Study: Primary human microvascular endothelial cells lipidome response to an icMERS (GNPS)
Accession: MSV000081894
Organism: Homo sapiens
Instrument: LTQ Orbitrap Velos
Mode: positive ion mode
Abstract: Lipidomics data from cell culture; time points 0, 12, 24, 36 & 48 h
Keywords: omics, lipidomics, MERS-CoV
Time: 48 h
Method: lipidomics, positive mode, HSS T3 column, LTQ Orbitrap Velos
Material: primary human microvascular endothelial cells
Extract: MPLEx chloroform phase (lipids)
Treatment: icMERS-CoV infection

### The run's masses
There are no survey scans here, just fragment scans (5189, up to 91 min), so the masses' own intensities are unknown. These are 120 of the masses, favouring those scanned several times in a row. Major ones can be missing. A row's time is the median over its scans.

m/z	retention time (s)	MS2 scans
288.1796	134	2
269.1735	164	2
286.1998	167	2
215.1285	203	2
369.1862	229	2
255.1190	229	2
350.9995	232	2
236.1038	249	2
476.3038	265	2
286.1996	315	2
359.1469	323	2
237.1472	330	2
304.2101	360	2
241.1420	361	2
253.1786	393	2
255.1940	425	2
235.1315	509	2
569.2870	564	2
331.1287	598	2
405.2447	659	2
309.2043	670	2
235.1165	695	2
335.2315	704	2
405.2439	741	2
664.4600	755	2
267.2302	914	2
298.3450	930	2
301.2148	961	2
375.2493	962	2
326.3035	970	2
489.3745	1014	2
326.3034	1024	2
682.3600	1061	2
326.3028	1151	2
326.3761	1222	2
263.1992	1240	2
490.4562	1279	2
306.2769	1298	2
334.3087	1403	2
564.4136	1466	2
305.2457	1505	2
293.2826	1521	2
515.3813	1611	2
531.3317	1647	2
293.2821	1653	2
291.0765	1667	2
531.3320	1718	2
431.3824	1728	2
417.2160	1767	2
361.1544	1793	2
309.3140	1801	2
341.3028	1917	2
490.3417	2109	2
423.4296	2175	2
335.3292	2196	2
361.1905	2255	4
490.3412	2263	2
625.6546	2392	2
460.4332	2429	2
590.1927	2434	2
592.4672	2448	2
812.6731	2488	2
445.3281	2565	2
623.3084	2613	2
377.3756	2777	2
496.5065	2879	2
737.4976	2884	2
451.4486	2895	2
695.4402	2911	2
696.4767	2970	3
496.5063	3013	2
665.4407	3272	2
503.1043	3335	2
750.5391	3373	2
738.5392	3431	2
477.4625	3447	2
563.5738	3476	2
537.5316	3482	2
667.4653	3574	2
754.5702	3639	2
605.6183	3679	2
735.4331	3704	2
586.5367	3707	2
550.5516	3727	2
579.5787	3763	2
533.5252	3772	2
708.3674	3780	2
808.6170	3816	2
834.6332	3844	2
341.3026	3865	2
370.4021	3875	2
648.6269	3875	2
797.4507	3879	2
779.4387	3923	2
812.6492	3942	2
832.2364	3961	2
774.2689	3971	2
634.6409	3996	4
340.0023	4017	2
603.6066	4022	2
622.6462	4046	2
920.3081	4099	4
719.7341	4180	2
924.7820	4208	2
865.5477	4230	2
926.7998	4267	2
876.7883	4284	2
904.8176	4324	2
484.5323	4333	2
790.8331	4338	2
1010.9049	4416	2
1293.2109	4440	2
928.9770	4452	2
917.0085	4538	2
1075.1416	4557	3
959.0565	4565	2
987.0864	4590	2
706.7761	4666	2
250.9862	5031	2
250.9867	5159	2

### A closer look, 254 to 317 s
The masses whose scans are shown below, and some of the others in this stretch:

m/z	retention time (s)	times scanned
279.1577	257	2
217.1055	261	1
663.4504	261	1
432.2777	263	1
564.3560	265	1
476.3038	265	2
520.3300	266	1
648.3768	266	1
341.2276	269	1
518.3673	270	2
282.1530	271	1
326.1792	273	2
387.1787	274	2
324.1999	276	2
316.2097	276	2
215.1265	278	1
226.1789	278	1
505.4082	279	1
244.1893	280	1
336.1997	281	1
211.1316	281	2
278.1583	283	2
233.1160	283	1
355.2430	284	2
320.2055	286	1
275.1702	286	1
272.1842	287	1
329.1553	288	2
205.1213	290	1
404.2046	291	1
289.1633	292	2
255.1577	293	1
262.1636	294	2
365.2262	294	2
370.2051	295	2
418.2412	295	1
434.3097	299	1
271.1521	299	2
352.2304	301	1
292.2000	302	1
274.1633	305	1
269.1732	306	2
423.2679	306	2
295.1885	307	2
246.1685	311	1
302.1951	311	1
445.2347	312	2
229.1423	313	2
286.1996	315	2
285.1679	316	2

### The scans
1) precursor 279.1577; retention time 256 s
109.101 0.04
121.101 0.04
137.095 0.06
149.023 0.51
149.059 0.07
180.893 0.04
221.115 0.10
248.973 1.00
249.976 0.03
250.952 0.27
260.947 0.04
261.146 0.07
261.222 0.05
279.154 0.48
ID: Best ion formula, uncertain: C16H23O4+.

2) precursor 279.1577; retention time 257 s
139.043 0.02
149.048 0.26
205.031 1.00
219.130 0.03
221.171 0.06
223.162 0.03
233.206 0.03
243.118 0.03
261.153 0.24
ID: Ion formula C16H23O4+; adduct and structure open. This scan alone may not settle the call. Some main peaks are unassigned, so the spectrum may be mixed.

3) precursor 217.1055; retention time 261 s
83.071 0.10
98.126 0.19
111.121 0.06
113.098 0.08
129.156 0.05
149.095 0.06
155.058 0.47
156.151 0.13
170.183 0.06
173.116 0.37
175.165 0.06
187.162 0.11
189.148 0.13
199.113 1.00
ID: Precursor loses CO2 to 173.116. Low-mass fragments fit 173.116 C9H17O3+.

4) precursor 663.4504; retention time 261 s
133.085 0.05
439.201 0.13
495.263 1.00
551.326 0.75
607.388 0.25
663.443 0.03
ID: Likely Tris(2,4-di-tert-butylphenyl)phosphate, CC(C)(C)c1ccc(OP(=O)(Oc2ccc(C(C)(C)C)cc2C(C)(C)C)Oc2ccc(C(C)(C)C)cc2C(C)(C)C)c(C(C)(C)C)c1 or a close isomer (C42H63O4P, [M+H]+). Estimated probability 0.75.
Assigned peaks: 439.201 C26H32O4P+; 495.263 C30H40O4P+; 551.326 C34H48O4P+; 607.388 C38H56O4P+ loss of C4H8; 663.443 C42H64O4P+ (precursor)
Ranked candidates for C42H63O4P [M+H]+: Tris(2,4-di-tert-butylphenyl)phosphate, CC(C)(C)c1ccc(OP(=O)(Oc2ccc(C(C)(C)C)cc2C(C)(C)C)Oc2ccc(C(C)(C)C)cc2C(C)(C)C)c(C(C)(C)C)c1, p=0.40; tris(3,5-ditert-butylphenyl) phosphate, CC(C)(C)c1cc(OP(=O)(Oc2cc(C(C)(C)C)cc(C(C)(C)C)c2)Oc2cc(C(C)(C)C)cc(C(C)(C)C)c2)cc(C(C)(C)C)c1, p=0.04; other, p=0.56

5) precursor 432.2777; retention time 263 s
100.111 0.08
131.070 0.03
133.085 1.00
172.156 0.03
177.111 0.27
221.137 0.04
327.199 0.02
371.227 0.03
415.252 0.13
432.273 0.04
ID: [M+NH4]+ of C18H38O10, probably Nonaethylene glycol, OCCOCCOCCOCCOCCOCCOCCOCCOCCO. Estimated probability 0.78. Class: Organooxygen compounds.
Assigned peaks: 133.085 C6H13O3+ (piece *CCOCCOCCO); 177.111 C8H17O4+ (piece *CCOCCOCCOCCO); 221.137 C10H21O5+ (piece *CCOCCOCCOCCOCCO); 415.252 C18H39O10+ loss of NH3; 432.273 C18H42NO10+ (precursor)
Ranked candidates for C18H38O10 [M+NH4]+: Nonaethylene glycol, OCCOCCOCCOCCOCCOCCOCCOCCOCCO, p=0.78; other, p=0.22

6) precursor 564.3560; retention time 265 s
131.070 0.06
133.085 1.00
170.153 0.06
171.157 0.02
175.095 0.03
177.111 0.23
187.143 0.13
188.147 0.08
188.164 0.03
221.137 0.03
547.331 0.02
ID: [M+NH4]+ of C24H50O13; best candidate, uncertain: dodecaethylene glycol, OCCOCCOCCOCCOCCOCCOCCOCCOCCOCCOCCOCCO. Estimated probability 0.63.
Assigned peaks: 131.070 C6H11O3+; 133.085 C6H13O3+; 170.153 C10H20NO+; 177.111 C8H17O4+
Ranked candidates for C24H50O13 [M+NH4]+: dodecaethylene glycol, OCCOCCOCCOCCOCCOCCOCCOCCOCCOCCOCCOCCO, p=0.63; other, p=0.37

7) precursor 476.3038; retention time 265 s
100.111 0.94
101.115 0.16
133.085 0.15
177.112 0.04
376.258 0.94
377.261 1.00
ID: Low-mass fragments fit 133.085 C6H13O3+, 100.111 C6H14N+.

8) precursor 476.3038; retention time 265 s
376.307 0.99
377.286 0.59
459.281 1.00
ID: The ion is best explained as C27H40F2N3O2+.
Assigned peaks: 376.307 C23H40N2O2+•; 377.286 C24H37F2N+•; 459.281 C27H37F2N2O2+ loss of NH3

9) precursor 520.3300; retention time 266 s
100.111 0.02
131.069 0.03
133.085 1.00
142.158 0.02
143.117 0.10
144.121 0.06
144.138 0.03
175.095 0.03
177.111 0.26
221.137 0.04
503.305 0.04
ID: [M+NH4]+ of C22H46O12, probably undecaethylene glycol, OCCOCCOCCOCCOCCOCCOCCOCCOCCOCCOCCO. Estimated probability 0.86.
Assigned peaks: 133.085 C6H13O3+ (piece *CCOCCOCCO); 177.111 C8H17O4+ (piece *CCOCCOCCOCCO); 503.305 C22H47O12+ loss of NH3
Ranked candidates for C22H46O12 [M+NH4]+: undecaethylene glycol, OCCOCCOCCOCCOCCOCCOCCOCCOCCOCCOCCO, p=0.86; other, p=0.14

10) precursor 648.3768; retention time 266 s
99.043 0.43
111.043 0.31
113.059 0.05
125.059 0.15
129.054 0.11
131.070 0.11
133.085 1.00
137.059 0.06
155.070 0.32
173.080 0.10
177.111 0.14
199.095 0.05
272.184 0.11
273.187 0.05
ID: C28H58NO15+; most likely C28H54O15 as [M+NH4]+. No structure assigned. Estimated probability 0.77.
Assigned peaks: 99.043 C5H7O2+; 111.043 C6H7O2+; 113.059 C6H9O2+; 125.059 C7H9O2+; 129.054 C6H9O3+; 131.070 C6H11O3+; 133.085 C6H13O3+; 137.059 C8H9O2+; 155.070 C8H11O3+; 173.080 C8H13O4+; 177.111 C8H17O4+; 199.095 C10H15O4+; 272.184 C14H26NO4+

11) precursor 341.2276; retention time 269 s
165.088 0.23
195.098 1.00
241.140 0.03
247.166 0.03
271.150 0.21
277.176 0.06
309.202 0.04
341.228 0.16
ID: Formula candidates: C17H34NaO5+, score 0.20.

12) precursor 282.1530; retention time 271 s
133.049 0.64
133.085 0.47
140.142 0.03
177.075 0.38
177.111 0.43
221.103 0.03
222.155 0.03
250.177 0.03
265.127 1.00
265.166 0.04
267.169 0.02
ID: [M+NH4]+ of C11H20O7; best candidate, uncertain: 1,3,6,9,12,15-hexaoxacycloheptadecan-2-one, O=C1OCCOCCOCCOCCOCCO1. Estimated probability 0.69. Class: Organic carbonic acids and derivatives.
Assigned peaks: 133.049 C5H9O4+; 133.085 C6H13O3+; 177.075 C7H13O5+; 177.111 C8H17O4+; 265.127 C11H21O7+ loss of NH3
Ranked candidates for C11H20O7 [M+NH4]+: 1,3,6,9,12,15-hexaoxacycloheptadecan-2-one, O=C1OCCOCCOCCOCCOCCO1, p=0.69; 1,3,6,9,12,15-hexaoxacycloheptadecan-4-one, O=C1COCCOCCOCCOCCOCO1, p=0.03; other, p=0.28

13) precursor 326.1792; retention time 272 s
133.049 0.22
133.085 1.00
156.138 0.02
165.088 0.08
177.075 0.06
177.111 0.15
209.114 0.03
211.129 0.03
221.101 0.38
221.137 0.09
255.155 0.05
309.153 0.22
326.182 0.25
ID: Tentatively 1,3,6,9,12,15,18-heptaoxacycloicosan-2-one, O=C1OCCOCCOCCOCCOCCOCCO1 or a related isomer (C13H24O8, [M+NH4]+). Estimated probability 0.51.
Assigned peaks: 133.049 C5H9O4+; 133.085 C6H13O3+; 177.075 C7H13O5+; 177.111 C8H17O4+; 221.101 C9H17O6+; 221.137 C10H21O5+; 309.153 C13H25O8+ loss of NH3; 326.182 C13H28NO8+ (precursor)
Ranked candidates for C13H24O8 [M+NH4]+: 1,3,6,9,12,15,18-heptaoxacycloicosan-2-one, O=C1OCCOCCOCCOCCOCCOCCO1, p=0.40; 1,4,7,10,13,16-hexaoxacyclooctadecane-2-carboxylic acid, O=C(O)C1COCCOCCOCCOCCOCCO1, p=0.05; other, p=0.55

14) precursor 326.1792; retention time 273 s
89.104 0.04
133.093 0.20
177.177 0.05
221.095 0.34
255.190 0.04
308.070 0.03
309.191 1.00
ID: Ion formula C13H28NO8+; adduct and structure open. This scan alone may not settle the call. Some main peaks are unassigned, so the spectrum may be mixed.

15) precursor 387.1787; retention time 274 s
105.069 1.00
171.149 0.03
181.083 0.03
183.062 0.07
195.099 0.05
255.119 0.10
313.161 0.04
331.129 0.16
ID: Best ion formula, uncertain: C22H27O6+. The call may need more than this one scan. Estimated probability 0.56.
Assigned peaks: 105.069 C8H9+
Ranked candidates for C22H26O6 [M+H]+: Cc1ccc(C2OC3COC(c4ccc(C)cc4)OC3C(C(O)CO)O2)cc1, p=0.30; other, p=0.70

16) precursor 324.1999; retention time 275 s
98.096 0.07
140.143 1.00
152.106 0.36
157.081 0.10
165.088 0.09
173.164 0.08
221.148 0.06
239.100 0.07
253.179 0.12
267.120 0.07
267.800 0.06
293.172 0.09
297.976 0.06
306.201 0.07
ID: Low-mass fragments fit 152.106 C9H14NO+, 140.143 C9H18N+, 98.096 C6H12N+. Formula candidates: C14H30NO7+, score 0.16.

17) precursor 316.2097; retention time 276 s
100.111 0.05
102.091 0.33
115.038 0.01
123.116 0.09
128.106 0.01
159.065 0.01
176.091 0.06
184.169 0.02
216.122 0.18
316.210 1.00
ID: Tentatively COC(=O)CCC(=O)OCCN1C(C)(C)CC(O)CC1(C)C or a related isomer (C16H29NO5, [M+H]+). Estimated probability 0.52. Class: Fatty Acyls.
Assigned peaks: 100.111 C6H14N+; 102.091 C5H12NO+; 123.116 C9H15+; 128.106 C7H14NO+; 176.091 C7H14NO4+; 184.169 C11H22NO+; 216.122 C10H18NO4+; 316.210 C16H30NO5+ (precursor)
Ranked candidates for C16H29NO5 [M+H]+: COC(=O)CCC(=O)OCCN1C(C)(C)CC(O)CC1(C)C, p=0.43; C=C(CC(=O)OC)OOCCN1C(C)(C)CC(O)CC1(C)C, p=0.07; COC(=O)CCC(=O)OCCN1C(C)(C)CCC(O)C1(C)C, p=0.05; other, p=0.45

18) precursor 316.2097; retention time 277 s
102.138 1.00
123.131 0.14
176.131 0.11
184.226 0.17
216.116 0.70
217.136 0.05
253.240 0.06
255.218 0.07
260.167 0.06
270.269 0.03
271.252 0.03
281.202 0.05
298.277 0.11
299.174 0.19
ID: Ion formula C16H30NO5+; adduct and structure open. This scan alone may not settle the call. Some main peaks are unassigned, so the spectrum may be mixed.

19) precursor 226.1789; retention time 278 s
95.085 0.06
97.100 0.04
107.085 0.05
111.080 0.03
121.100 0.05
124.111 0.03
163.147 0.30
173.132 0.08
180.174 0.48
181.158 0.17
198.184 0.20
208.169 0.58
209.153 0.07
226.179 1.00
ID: Ion formula C13H24NO2+; adduct and structure open. Estimated probability 0.99.
Assigned peaks: 95.085 C7H11+; 97.100 C7H13+; 107.085 C8H11+; 111.080 C7H11O+; 121.100 C9H13+; 124.111 C8H14N+; 163.147 C12H19+ loss of CH5NO2; 173.132 C13H17+ loss of 2 H2O + NH3; 180.174 C12H22N+ loss of CH2O2; 181.158 C12H21O+ loss of CH3NO; 198.184 C12H24NO+ loss of CO; 208.169 C13H22NO+ loss of H2O; 209.153 C13H21O2+ loss of NH3; 226.179 C13H24NO2+ (precursor)

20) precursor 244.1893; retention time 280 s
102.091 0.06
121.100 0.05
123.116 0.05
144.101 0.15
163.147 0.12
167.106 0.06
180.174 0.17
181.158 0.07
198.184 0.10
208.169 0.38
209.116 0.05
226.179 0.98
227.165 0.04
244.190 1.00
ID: C13H26NO3+; most likely C13H25NO3 as [M+H]+. No structure assigned. Estimated probability 0.94.
Assigned peaks: 102.091 C5H12NO+; 121.100 C9H13+; 123.116 C9H15+; 144.101 C7H14NO2+; 163.147 C12H19+; 167.106 C10H15O2+; 180.174 C12H22N+ loss of CH2O2 + H2O; 181.158 C12H21O+ loss of CH5NO2; 198.184 C12H24NO+ loss of CH2O2; 208.169 C13H22NO+ loss of 2 H2O; 226.179 C13H24NO2+ loss of H2O; 244.190 C13H26NO3+ (precursor)
Ranked candidates for C13H25NO3 [M+H]+: 13-amino-13-oxotridecanoic acid, NC(=O)CCCCCCCCCCCC(=O)O (in silico), p=0.08; N-Undecanoylglycine, CCCCCCCCCCC(=O)NCC(=O)O, p=0.05; NCCCC(=O)CCCCCCCCC(=O)O (in silico), p=0.04; other, p=0.83

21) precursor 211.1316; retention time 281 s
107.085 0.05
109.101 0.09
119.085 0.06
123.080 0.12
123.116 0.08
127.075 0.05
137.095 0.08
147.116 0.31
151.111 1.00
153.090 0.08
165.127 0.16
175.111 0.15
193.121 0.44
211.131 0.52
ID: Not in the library, but it fragments like Methyl jasmonate (CCC=CCC1C(=O)CCC1CC(=O)OC) offset by -14.0157 = -CH2. (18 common, 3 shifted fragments) Likely C12H18O3, observed as [M+H]+. The formula is firmer than the structure.
Assigned peaks: 107.085 C8H11+; 109.101 C8H13+; 119.085 C9H11+ loss of C3H8O3; 123.080 C8H11O+ loss of C4H8O2; 123.116 C9H15+ loss of C3H4O3; 137.095 C9H13O+ loss of C3H6O2; 147.116 C11H15+ loss of CH2O2 + H2O; 151.111 C10H15O+ loss of C2H4O2; 165.127 C11H17O+ loss of CH2O2; 175.111 C12H15O+ loss of 2 H2O; 193.121 C12H17O2+ loss of H2O; 211.131 C12H19O3+ (precursor)

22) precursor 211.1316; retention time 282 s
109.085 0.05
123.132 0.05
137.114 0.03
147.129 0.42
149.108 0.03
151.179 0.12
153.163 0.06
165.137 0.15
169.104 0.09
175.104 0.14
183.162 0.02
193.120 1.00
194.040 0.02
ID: Best ion formula, uncertain: C12H19O3+. Estimated probability 0.85.
Assigned peaks: 193.120 C12H17O2+ loss of H2O

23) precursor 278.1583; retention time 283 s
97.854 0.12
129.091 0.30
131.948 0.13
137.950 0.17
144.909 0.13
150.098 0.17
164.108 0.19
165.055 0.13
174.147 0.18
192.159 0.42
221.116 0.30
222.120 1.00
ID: Precursor loses C3H2O3 to 192.159. Low-mass fragments fit 129.091 C7H13O2+.

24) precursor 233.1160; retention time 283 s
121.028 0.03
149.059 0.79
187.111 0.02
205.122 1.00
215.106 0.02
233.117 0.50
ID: Ion formula C14H17O3+; adduct and structure open. Estimated probability 1.00. Class: Organooxygen compounds.
Assigned peaks: 149.059 C9H9O2+ loss of C5H8O; 205.122 C13H17O2+ loss of CO; 233.117 C14H17O3+ (precursor)

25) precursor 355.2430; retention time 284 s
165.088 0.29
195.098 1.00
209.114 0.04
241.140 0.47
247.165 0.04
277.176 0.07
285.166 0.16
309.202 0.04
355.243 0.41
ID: Formula candidates: C18H36NaO5+, score 0.15.

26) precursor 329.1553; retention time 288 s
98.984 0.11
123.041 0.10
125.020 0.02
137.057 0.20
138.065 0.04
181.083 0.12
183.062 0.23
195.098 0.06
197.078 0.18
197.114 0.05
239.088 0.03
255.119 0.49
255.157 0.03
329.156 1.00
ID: Precursor loses C5H8O4 to 197.114. Formula candidates: C14H26NaO7+, score 0.11.

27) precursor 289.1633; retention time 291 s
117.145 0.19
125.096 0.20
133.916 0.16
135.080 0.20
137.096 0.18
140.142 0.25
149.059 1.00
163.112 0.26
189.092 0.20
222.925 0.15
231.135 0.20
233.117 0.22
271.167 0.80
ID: Best ion formula, uncertain: C14H25O6+. Another ion of the same compound would help confirm this.

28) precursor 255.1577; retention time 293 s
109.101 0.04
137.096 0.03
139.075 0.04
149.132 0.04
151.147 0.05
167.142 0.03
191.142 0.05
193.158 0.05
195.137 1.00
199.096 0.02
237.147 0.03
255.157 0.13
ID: Ion formula C14H23O4+; adduct and structure open. Estimated probability 0.99.
Assigned peaks: 139.075 C8H11O2+; 151.147 C11H19+; 191.142 C13H19O+ loss of CH2O2 + H2O; 193.158 C13H21O+ loss of CH2O3; 195.137 C12H19O2+ loss of C2H4O2; 255.157 C14H23O4+ (precursor)

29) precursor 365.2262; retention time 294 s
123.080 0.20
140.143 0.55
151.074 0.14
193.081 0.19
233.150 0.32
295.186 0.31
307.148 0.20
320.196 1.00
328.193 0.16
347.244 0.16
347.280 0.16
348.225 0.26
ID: Low-mass fragments fit 140.143 C9H18N+, 123.080 C8H11O+.

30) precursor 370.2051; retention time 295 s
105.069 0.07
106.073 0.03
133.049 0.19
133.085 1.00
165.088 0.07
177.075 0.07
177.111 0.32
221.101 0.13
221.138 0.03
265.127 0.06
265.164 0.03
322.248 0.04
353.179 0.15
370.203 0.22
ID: Precursor loses NH3 to 353.179. Formula candidates: C15H32NO9+, score 0.84. If right, neutral C15H28O9, [M+NH4]+. Under C15H32NO9+: peaks explained: 353.179 C15H29O9+, 265.127 C11H21O7+, 221.101 C9H17O6+, 177.111 C8H17O4+, 177.075 C7H13O5+, 133.085 C6H13O3+, 133.049 C5H9O4+, 105.069 C8H9+.

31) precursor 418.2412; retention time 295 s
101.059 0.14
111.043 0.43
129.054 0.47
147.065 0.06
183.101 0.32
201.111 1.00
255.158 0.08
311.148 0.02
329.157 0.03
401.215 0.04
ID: [M+NH4]+ of C20H32O8. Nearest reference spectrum (AA-BD)2 cylic, C1CCCOC(=O)CCCCC(=O)OCCCCOC(=O)CCCCC(=O)O1; the fit is partial, so an isomer is as likely.
Assigned peaks: 101.059 C5H9O2+; 111.043 C6H7O2+; 129.054 C6H9O3+; 147.065 C6H11O4+; 183.101 C10H15O3+; 201.111 C10H17O4+; 255.158 C14H23O4+; 401.215 C20H33O8+ loss of NH3

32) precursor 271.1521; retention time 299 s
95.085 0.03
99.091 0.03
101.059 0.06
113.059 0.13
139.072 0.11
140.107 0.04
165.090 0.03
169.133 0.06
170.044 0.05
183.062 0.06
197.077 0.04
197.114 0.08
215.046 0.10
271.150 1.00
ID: Low-mass fragments fit 140.107 C8H14NO+, 113.059 C6H9O2+, 99.091 C5H11N2+, 95.085 C7H11+.

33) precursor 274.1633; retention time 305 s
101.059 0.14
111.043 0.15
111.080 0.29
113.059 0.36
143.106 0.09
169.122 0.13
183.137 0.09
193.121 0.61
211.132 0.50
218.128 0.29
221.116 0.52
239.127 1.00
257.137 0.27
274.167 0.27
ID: C13H24NO5+; most likely C13H20O5 as [M+NH4]+. No structure assigned. Estimated probability 0.98.
Assigned peaks: 101.059 C5H9O2+; 111.043 C6H7O2+; 111.080 C7H11O+; 113.059 C6H9O2+; 143.106 C8H15O2+; 169.122 C10H17O2+; 183.137 C11H19O2+ loss of C2H5NO3; 193.121 C12H17O2+; 211.132 C12H19O3+ loss of CH5NO2; 221.116 C13H17O3+ loss of 2 H2O + NH3; 239.127 C13H19O4+ loss of H2O + NH3; 257.137 C13H21O5+ loss of NH3
Ranked candidates for C13H20O5 [M+NH4]+: CC1CC(C)(C2OC(=O)C(C)C(O)C2C)OC1=O, p=0.20; CC(=O)C1(C)CC2(O)CC(C)(C(C)=O)OC2(C)O1, p=0.08; other, p=0.72

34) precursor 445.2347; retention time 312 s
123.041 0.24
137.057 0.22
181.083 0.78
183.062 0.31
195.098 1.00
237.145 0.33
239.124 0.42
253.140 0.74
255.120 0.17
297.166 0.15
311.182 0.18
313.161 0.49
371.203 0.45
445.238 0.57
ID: Unassigned.

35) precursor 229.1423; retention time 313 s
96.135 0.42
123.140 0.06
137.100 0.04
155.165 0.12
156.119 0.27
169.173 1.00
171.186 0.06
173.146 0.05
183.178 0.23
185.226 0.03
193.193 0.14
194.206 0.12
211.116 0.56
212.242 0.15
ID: Best ion formula, uncertain: C12H21O4+. Another ion of the same compound would help confirm this. Some main peaks are unassigned, so the spectrum may be mixed.

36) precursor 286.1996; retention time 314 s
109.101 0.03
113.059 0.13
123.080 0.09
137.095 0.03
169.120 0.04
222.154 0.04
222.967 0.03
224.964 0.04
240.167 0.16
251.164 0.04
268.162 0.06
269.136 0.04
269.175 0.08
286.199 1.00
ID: Best ion formula, uncertain: C15H28NO4+.

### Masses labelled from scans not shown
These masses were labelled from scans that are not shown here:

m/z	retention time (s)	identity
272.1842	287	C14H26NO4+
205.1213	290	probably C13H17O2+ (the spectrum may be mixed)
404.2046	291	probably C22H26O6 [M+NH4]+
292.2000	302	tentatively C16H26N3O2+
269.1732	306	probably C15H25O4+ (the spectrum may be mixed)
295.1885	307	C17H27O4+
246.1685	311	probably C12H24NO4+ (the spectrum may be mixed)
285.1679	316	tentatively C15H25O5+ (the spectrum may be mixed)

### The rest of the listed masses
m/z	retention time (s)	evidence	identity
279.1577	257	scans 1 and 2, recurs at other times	tentatively C16H23O4+ (perhaps background, or a peak's tail)
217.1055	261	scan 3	not assigned
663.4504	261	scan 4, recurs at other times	likely Tris(2,4-di-tert-butylphenyl)phosphate or an isomer, C42H63O4P [M+H]+, usually a lab contaminant (perhaps background, or a peak's tail)
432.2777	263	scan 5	likely Nonaethylene glycol, C18H38O10 [M+NH4]+, usually a lab contaminant
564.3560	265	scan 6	tentatively dodecaethylene glycol, C24H50O13 [M+NH4]+, usually a lab contaminant
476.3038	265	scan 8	C27H40F2N3O2+
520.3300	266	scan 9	likely undecaethylene glycol, C22H46O12 [M+NH4]+, usually a lab contaminant
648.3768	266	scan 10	probably C28H54O15 [M+NH4]+
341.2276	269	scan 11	not assigned
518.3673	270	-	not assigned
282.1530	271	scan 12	tentatively 1,3,6,9,12,15-hexaoxacycloheptadecan-2-one, C11H20O7 [M+NH4]+, usually a lab contaminant
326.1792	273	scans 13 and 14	tentatively 1,3,6,9,12,15,18-heptaoxacycloicosan-2-one or an isomer, C13H24O8 [M+NH4]+, usually a lab contaminant
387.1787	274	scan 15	tentatively C22H27O6+
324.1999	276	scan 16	not assigned
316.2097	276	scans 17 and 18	tentatively COC(=O)CCC(=O)OCCN1C(C)(C)CC(O)CC1(C)C or an isomer, C16H29NO5 [M+H]+, usually a lab contaminant
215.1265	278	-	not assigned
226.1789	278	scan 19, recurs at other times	C13H24NO2+ (perhaps background, or a peak's tail)
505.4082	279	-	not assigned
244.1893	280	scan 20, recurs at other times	probably C13H25NO3 [M+H]+ (perhaps background, or a peak's tail)
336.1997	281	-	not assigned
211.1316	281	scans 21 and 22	probably C12H18O3 [M+H]+
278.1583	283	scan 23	not assigned
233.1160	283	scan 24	C14H17O3+
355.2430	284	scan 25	not assigned
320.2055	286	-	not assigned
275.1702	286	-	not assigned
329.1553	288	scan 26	not assigned
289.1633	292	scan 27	tentatively C14H25O6+
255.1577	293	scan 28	C14H23O4+
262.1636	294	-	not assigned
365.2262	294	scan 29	not assigned
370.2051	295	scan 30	not assigned
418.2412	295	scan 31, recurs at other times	tentatively (AA-BD)2 cylic or an isomer, C20H32O8 [M+NH4]+, usually a lab contaminant (perhaps background, or a peak's tail)
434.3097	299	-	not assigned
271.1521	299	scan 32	not assigned
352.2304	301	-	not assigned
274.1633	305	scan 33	probably C13H20O5 [M+NH4]+
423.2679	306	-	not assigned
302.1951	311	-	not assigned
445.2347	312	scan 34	not assigned
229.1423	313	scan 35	tentatively C12H21O4+ (the spectrum may be mixed)
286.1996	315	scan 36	tentatively C15H28NO4+